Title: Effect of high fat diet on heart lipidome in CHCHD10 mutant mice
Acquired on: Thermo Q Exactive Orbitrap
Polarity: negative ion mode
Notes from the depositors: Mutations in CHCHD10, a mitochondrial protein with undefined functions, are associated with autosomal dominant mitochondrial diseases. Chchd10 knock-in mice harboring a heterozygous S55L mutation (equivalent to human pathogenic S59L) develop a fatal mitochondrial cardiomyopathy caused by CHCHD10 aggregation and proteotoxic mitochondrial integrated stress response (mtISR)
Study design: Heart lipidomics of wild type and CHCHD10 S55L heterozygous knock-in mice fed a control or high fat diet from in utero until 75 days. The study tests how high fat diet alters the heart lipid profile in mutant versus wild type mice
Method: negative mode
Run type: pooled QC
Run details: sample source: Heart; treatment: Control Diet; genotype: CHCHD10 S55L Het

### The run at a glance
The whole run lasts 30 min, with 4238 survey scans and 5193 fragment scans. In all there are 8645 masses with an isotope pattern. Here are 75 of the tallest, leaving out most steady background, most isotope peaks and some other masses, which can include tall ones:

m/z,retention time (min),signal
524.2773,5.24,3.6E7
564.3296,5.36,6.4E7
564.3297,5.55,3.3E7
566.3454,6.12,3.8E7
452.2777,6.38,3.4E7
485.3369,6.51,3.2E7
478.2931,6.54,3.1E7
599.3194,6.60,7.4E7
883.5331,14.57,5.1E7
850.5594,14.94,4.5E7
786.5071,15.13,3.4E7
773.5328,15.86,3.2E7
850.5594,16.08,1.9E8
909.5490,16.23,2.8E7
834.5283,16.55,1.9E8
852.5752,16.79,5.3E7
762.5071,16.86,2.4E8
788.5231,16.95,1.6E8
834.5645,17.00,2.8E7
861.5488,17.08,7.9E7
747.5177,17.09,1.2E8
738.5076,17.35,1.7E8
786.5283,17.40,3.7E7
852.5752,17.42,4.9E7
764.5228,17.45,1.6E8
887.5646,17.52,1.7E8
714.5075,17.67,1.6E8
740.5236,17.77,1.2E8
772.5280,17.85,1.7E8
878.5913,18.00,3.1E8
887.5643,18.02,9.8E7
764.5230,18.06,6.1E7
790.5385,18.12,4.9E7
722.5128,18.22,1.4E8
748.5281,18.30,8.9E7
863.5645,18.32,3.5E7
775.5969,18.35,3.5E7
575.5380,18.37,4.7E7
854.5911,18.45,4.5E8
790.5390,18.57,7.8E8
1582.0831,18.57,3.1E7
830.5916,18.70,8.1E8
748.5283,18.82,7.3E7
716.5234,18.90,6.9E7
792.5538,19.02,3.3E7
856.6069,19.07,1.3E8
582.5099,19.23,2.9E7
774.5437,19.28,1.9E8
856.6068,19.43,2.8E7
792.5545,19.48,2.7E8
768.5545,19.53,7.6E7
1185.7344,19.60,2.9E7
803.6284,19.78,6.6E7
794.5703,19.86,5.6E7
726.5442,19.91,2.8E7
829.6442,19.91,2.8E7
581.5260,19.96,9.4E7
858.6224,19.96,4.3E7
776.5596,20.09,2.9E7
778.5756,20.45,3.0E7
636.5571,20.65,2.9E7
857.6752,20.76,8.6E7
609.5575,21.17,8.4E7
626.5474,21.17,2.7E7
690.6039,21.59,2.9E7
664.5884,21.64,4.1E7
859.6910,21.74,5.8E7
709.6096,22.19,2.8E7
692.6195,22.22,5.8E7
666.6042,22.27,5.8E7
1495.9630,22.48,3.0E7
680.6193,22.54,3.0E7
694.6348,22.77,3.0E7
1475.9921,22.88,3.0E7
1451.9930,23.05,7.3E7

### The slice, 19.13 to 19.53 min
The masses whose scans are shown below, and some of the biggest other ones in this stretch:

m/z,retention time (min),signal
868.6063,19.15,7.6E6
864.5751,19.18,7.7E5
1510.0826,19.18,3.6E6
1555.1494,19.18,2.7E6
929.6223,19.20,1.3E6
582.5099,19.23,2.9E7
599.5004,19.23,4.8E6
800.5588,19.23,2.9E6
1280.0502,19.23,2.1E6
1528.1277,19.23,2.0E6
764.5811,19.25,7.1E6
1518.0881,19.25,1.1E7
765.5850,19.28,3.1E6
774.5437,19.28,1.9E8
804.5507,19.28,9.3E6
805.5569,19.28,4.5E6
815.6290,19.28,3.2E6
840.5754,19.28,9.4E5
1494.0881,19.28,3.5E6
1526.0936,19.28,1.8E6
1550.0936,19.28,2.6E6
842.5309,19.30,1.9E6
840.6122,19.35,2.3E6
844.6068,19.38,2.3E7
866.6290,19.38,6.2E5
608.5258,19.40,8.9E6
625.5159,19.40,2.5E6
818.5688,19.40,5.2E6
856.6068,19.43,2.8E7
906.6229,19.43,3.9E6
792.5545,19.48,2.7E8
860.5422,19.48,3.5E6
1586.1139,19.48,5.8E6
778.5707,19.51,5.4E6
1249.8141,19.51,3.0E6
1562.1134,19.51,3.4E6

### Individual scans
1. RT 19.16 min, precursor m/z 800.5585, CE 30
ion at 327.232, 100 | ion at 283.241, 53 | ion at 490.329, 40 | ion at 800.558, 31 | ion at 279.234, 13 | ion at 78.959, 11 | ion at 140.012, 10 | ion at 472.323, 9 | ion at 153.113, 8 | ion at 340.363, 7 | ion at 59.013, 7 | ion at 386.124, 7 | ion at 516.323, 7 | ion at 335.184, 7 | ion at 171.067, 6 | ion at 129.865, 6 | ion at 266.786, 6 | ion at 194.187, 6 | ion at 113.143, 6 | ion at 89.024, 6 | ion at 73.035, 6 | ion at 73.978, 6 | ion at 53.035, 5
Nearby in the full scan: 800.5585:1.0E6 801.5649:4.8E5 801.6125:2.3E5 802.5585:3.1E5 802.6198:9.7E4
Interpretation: Likely formula C47H80NO7P ([M-H]-, ion C47H79NO7P-).
Assigned peaks:
  800.558: C47H79NO7P- (precursor)
  516.323: C30H47NO4P-
  490.329: C25H49NO6P-
  327.232: C22H31O2-
  171.067: C8H11O4-
  140.012: C2H7NO4P-
  89.024: C3H5O3-
  78.959: O3P-
  59.013: C2H3O2-

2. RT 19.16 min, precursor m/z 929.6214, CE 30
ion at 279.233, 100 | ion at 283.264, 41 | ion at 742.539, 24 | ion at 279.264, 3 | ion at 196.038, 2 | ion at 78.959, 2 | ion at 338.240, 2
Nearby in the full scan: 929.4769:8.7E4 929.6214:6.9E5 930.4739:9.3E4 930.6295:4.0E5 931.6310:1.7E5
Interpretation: The ion is C47H89F3N2O10P-. Another ion of the same compound would help confirm this.
Assigned peaks:
  283.264: C18H35O2-
  279.233: C18H31O2-

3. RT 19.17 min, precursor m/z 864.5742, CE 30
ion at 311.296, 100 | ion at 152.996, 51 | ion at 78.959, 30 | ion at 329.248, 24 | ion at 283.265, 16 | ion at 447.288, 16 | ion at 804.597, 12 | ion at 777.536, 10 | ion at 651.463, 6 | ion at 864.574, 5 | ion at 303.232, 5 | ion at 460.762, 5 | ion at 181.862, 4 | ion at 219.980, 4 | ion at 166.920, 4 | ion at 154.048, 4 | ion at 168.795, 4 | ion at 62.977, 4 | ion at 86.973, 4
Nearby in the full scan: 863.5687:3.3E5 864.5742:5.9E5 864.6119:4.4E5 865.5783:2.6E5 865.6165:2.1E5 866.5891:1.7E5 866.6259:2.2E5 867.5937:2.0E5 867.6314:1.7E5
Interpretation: Likely formula C48H84NO10P ([M-H]-, ion C48H83NO10P-).
Assigned peaks:
  864.574: C48H83NO10P- (precursor)
  651.463: C41H63O6-
  447.288: C23H44O6P-
  329.248: C22H33O2-
  311.296: C20H39O2-
  303.232: C20H31O2-
  283.265: C18H35O2-
  152.996: C3H6O5P-
  78.959: O3P-

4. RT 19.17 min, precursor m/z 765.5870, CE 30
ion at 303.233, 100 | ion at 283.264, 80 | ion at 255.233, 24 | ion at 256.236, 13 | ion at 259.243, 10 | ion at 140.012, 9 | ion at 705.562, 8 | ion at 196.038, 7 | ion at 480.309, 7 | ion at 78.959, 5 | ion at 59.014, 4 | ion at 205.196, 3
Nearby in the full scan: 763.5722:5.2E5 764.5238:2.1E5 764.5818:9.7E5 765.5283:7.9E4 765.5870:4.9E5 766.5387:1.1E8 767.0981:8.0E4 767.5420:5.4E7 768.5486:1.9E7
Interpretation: A weak lead: PC O-32:0, C40H82NO7P, [M+HCOO]-. The selected precursor is its M+1 isotope peak.

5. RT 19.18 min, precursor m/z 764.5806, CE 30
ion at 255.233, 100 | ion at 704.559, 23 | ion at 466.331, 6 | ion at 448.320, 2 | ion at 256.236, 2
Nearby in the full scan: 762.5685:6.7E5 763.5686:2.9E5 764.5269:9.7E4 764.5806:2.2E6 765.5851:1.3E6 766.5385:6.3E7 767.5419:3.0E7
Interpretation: Likely formula C40H82NO7P ([M+HCOO]-, ion C41H83NO9P-).
Assigned peaks:
  704.559: C39H79NO7P- loss of C2H4O2
  466.331: C23H49NO6P-
  255.233: C16H31O2-

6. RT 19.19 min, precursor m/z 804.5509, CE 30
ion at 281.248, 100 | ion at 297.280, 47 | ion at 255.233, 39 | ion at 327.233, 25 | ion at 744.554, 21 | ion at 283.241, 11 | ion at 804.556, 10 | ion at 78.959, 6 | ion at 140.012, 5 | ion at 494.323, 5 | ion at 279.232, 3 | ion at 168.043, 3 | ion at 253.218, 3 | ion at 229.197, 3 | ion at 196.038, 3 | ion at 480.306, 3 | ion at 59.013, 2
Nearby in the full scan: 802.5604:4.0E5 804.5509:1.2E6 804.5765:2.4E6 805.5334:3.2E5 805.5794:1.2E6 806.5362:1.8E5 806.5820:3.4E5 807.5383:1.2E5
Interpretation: Ion formula probably C46H79NO8P-.
Assigned peaks:
  804.556: C46H79NO8P- (precursor)
  494.323: C24H49NO7P-
  327.233: C22H31O2-
  297.280: C19H37O2-
  281.248: C18H33O2-
  255.233: C16H31O2-
  140.012: C2H7NO4P-
  78.959: O3P-

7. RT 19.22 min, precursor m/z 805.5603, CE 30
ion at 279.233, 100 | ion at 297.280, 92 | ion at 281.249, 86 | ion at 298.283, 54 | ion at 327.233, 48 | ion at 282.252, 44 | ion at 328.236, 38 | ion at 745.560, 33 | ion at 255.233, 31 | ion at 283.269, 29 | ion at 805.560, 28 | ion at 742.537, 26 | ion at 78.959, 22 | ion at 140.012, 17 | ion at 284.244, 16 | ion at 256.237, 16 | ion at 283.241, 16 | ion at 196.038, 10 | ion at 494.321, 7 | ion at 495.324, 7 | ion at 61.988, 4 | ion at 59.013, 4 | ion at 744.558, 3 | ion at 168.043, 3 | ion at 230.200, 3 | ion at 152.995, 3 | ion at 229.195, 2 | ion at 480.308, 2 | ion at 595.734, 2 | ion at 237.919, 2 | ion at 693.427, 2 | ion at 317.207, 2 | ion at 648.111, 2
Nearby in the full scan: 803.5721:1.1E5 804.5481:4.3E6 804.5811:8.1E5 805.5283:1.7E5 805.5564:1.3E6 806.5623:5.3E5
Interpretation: Ion formula probably C46H79NO8P-.

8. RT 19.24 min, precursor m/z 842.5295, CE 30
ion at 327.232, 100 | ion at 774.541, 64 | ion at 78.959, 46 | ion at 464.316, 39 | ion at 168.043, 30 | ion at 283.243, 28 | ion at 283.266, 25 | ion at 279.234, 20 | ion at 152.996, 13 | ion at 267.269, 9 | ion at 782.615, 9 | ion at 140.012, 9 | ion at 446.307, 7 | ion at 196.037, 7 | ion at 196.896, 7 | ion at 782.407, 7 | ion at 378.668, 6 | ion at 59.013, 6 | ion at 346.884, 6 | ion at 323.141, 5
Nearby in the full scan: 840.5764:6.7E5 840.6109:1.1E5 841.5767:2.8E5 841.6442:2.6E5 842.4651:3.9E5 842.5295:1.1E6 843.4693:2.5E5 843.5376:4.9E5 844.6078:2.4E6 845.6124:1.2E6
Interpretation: A weak lead: PE O-40:7, C45H78NO7P, [M-H+HCOONa]-. Another ion of the same compound would help confirm this.
Assigned peaks:
  464.316: C30H42NO3-
  446.307: C30H40NO2-
  327.232: C22H31O2-
  283.243: C21H31-
  267.269: C18H35O-
  78.959: O3P-
  59.013: C2H3O2-

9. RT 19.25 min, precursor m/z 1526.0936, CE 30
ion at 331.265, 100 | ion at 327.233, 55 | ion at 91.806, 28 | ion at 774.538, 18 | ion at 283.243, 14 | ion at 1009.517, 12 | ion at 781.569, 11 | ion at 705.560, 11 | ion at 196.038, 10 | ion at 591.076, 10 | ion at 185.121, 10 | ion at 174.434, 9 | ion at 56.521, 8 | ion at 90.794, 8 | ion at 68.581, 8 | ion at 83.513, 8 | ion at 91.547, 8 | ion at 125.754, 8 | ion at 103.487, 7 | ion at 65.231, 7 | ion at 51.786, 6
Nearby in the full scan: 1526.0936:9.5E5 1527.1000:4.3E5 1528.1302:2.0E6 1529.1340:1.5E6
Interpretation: Ion formula probably C88H155N2O14P2-.
Assigned peaks:
  331.265: C22H35O2-
  196.038: C5H11NO5P-

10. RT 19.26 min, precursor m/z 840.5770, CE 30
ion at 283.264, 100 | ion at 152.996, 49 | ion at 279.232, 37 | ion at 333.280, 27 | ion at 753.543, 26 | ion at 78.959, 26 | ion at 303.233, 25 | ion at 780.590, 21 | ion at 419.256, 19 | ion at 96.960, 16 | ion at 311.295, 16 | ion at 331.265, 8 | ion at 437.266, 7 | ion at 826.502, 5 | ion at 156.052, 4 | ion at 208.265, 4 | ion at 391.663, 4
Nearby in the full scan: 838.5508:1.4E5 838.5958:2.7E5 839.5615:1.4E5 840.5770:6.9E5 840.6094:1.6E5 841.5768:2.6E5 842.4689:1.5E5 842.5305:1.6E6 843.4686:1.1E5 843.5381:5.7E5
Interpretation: Level 3: PS 18:0_22:3 | C46H84NO10P | [M-H]-. Double-bond positions are not determined.
Assigned peaks:
  753.543: C43H78O8P- loss of C3H5NO2
  437.266: C21H42O7P-
  419.256: C21H40O6P-
  333.280: C22H37O2-
  331.265: C22H35O2-
  311.295: C20H39O2-
  303.233: C20H31O2-
  283.264: C18H35O2-
  279.232: C18H31O2-
  156.052: C3H10NO6-
  152.996: C3H6O5P-
  78.959: O3P-

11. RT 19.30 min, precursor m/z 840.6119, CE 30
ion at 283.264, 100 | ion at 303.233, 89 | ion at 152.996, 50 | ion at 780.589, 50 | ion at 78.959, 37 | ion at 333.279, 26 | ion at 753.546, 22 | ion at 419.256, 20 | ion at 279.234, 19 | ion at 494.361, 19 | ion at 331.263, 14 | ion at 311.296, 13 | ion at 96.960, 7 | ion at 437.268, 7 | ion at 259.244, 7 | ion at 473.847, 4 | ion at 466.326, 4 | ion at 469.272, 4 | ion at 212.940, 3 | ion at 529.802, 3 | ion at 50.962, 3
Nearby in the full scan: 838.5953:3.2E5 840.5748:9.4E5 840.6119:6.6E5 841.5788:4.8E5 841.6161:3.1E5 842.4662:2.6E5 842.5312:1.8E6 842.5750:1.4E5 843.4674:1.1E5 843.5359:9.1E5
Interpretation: A weak lead: PC O-38:4, C46H86NO7P, [M+HCOO]-. The spectrum may be mixed.
Assigned peaks:
  780.589: C45H83NO7P- loss of C2H4O2
  753.546: C46H76NO5P-•
  494.361: C25H53NO6P-
  437.268: C21H42O7P-
  419.256: C21H40O6P-
  333.279: C22H37O2-
  311.296: C20H39O2-
  303.233: C20H31O2-
  283.264: C18H35O2-
  279.234: C18H31O2-
  152.996: C3H6O5P-
  78.959: O3P-

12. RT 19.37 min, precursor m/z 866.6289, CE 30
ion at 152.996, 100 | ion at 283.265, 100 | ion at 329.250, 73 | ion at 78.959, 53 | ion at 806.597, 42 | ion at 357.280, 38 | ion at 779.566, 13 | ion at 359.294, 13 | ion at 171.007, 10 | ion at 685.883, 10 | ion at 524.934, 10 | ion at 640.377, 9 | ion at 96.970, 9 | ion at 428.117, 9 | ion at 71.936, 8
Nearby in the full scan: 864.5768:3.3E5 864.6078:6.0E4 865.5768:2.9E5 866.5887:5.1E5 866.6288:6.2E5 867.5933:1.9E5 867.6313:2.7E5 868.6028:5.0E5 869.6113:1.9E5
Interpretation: A weak lead: PC O-40:5, C48H88NO7P, [M+HCOO]-. This scan alone may not settle the call.
Assigned peaks:
  359.294: C24H39O2-
  357.280: C24H37O2-
  283.265: C18H35O2-
  171.007: C3H8O6P-
  152.996: C3H6O5P-
  96.970: H2O4P-
  78.959: O3P-

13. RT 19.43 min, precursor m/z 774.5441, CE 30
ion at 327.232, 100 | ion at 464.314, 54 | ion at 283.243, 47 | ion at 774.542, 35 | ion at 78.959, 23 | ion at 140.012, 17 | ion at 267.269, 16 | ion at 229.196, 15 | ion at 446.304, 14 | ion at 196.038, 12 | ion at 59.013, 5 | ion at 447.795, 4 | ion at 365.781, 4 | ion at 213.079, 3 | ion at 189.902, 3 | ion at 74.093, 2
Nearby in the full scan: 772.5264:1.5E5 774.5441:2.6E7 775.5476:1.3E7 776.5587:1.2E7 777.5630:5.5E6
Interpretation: Comes out with scan 8, and together they fit one molecule, C45H78NO7P, as [M-H+HCOONa]- there and [M-H]- here. A weak lead: PE O-40:7, C45H78NO7P, [M-H]-.
Assigned peaks:
  774.542: C45H77NO7P- (precursor)
  464.314: C23H47NO6P-
  446.304: C23H45NO5P-
  327.232: C22H31O2-
  283.243: C21H31-
  267.269: C18H35O-
  229.196: C17H25-
  196.038: C5H11NO5P-
  140.012: C2H7NO4P-
  78.959: O3P-
  59.013: C2H3O2-

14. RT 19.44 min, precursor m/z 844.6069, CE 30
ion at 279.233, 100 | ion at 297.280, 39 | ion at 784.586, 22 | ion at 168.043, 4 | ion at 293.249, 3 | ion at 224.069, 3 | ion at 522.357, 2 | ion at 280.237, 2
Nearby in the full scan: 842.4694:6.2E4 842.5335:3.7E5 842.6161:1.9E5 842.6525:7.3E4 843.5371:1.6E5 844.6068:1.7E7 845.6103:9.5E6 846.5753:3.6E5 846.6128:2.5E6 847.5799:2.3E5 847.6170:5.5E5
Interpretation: PC 18:2_19:0, C45H86NO8P, [M+HCOO]-; phosphatidylcholine by its class-specific fragments. Chain lengths come from the fragments; sn-positions and double-bond positions are open.
Assigned peaks:
  784.586: C44H83NO8P- loss of C2H4O2
  297.280: C19H37O2-
  279.233: C18H31O2-

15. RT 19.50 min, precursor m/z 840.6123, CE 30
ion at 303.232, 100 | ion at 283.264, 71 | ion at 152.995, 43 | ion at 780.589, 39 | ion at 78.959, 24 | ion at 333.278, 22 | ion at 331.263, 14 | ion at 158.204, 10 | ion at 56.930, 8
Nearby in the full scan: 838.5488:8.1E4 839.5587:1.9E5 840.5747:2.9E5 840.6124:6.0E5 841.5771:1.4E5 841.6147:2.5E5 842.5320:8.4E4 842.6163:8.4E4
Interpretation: A weak lead: PC O-38:4, C46H86NO7P, [M+HCOO]-.
Assigned peaks:
  780.589: C45H83NO7P- loss of C2H4O2
  331.263: C22H35O2-
  303.232: C20H31O2-
  283.264: C18H35O2-
  152.995: C3H6O5P-
  78.959: O3P-

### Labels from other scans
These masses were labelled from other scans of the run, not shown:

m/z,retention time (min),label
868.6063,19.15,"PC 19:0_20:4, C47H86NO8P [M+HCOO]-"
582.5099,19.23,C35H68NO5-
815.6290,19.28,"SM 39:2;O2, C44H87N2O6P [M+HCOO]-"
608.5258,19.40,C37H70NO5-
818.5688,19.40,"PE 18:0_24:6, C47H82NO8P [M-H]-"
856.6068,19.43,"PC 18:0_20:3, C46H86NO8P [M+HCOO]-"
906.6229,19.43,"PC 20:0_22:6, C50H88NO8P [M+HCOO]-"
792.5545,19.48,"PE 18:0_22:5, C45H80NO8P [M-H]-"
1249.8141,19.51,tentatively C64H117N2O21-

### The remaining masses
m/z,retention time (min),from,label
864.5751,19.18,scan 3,probably C48H84NO10P [M-H]-
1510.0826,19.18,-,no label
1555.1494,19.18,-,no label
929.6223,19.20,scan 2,probably C47H89F3N2O10P-
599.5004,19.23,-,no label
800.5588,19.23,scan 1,probably C47H80NO7P [M-H]-
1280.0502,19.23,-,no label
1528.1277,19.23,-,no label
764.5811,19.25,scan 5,probably C40H82NO7P [M+HCOO]-
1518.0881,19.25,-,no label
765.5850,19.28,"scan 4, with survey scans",probably an isotope peak of 764.5811
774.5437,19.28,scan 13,"tentatively PE O-40:7, C45H78NO7P [M-H]-"
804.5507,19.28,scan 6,tentatively C46H79NO8P-
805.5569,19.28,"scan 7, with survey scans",probably an isotope peak of 804.5507
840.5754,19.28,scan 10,"PS 18:0_22:3, C46H84NO10P [M-H]-"
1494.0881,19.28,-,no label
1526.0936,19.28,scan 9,tentatively C88H155N2O14P2-
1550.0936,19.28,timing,probably [2M-H]- of the molecule that gives 774.5437 (tentatively PE O-40:7)
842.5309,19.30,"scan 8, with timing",probably [M-H+HCOONa]- of the molecule that gives 774.5437 (tentatively PE O-40:7)
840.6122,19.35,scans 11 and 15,"tentatively PC O-38:4, C46H86NO7P [M+HCOO]- (the spectrum may be mixed)"
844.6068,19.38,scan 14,"PC 18:2_19:0, C45H86NO8P [M+HCOO]-"
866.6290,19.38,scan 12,"tentatively PC O-40:5, C48H88NO7P [M+HCOO]-"
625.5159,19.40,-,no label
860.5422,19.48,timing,probably [M-H+HCOONa]- of the molecule that gives 792.5545 (PE 18:0_22:5)
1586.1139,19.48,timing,probably [2M-H]- of the molecule that gives 792.5545 (PE 18:0_22:5)
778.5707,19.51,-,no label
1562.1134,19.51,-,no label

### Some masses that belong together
- At 19.28 min, 3 masses probably come from one molecule, tentatively PE O-40:7 (C45H78NO7P): 774.5437 [M-H]-, 842.5309 [M-H+HCOONa]- and 1550.0936 [2M-H]-.
- At 19.48 min, 3 masses probably come from one molecule, PE 18:0_22:5 (C45H80NO8P): 792.5545 [M-H]-, 860.5422 [M-H+HCOONa]- and 1586.1139 [2M-H]-.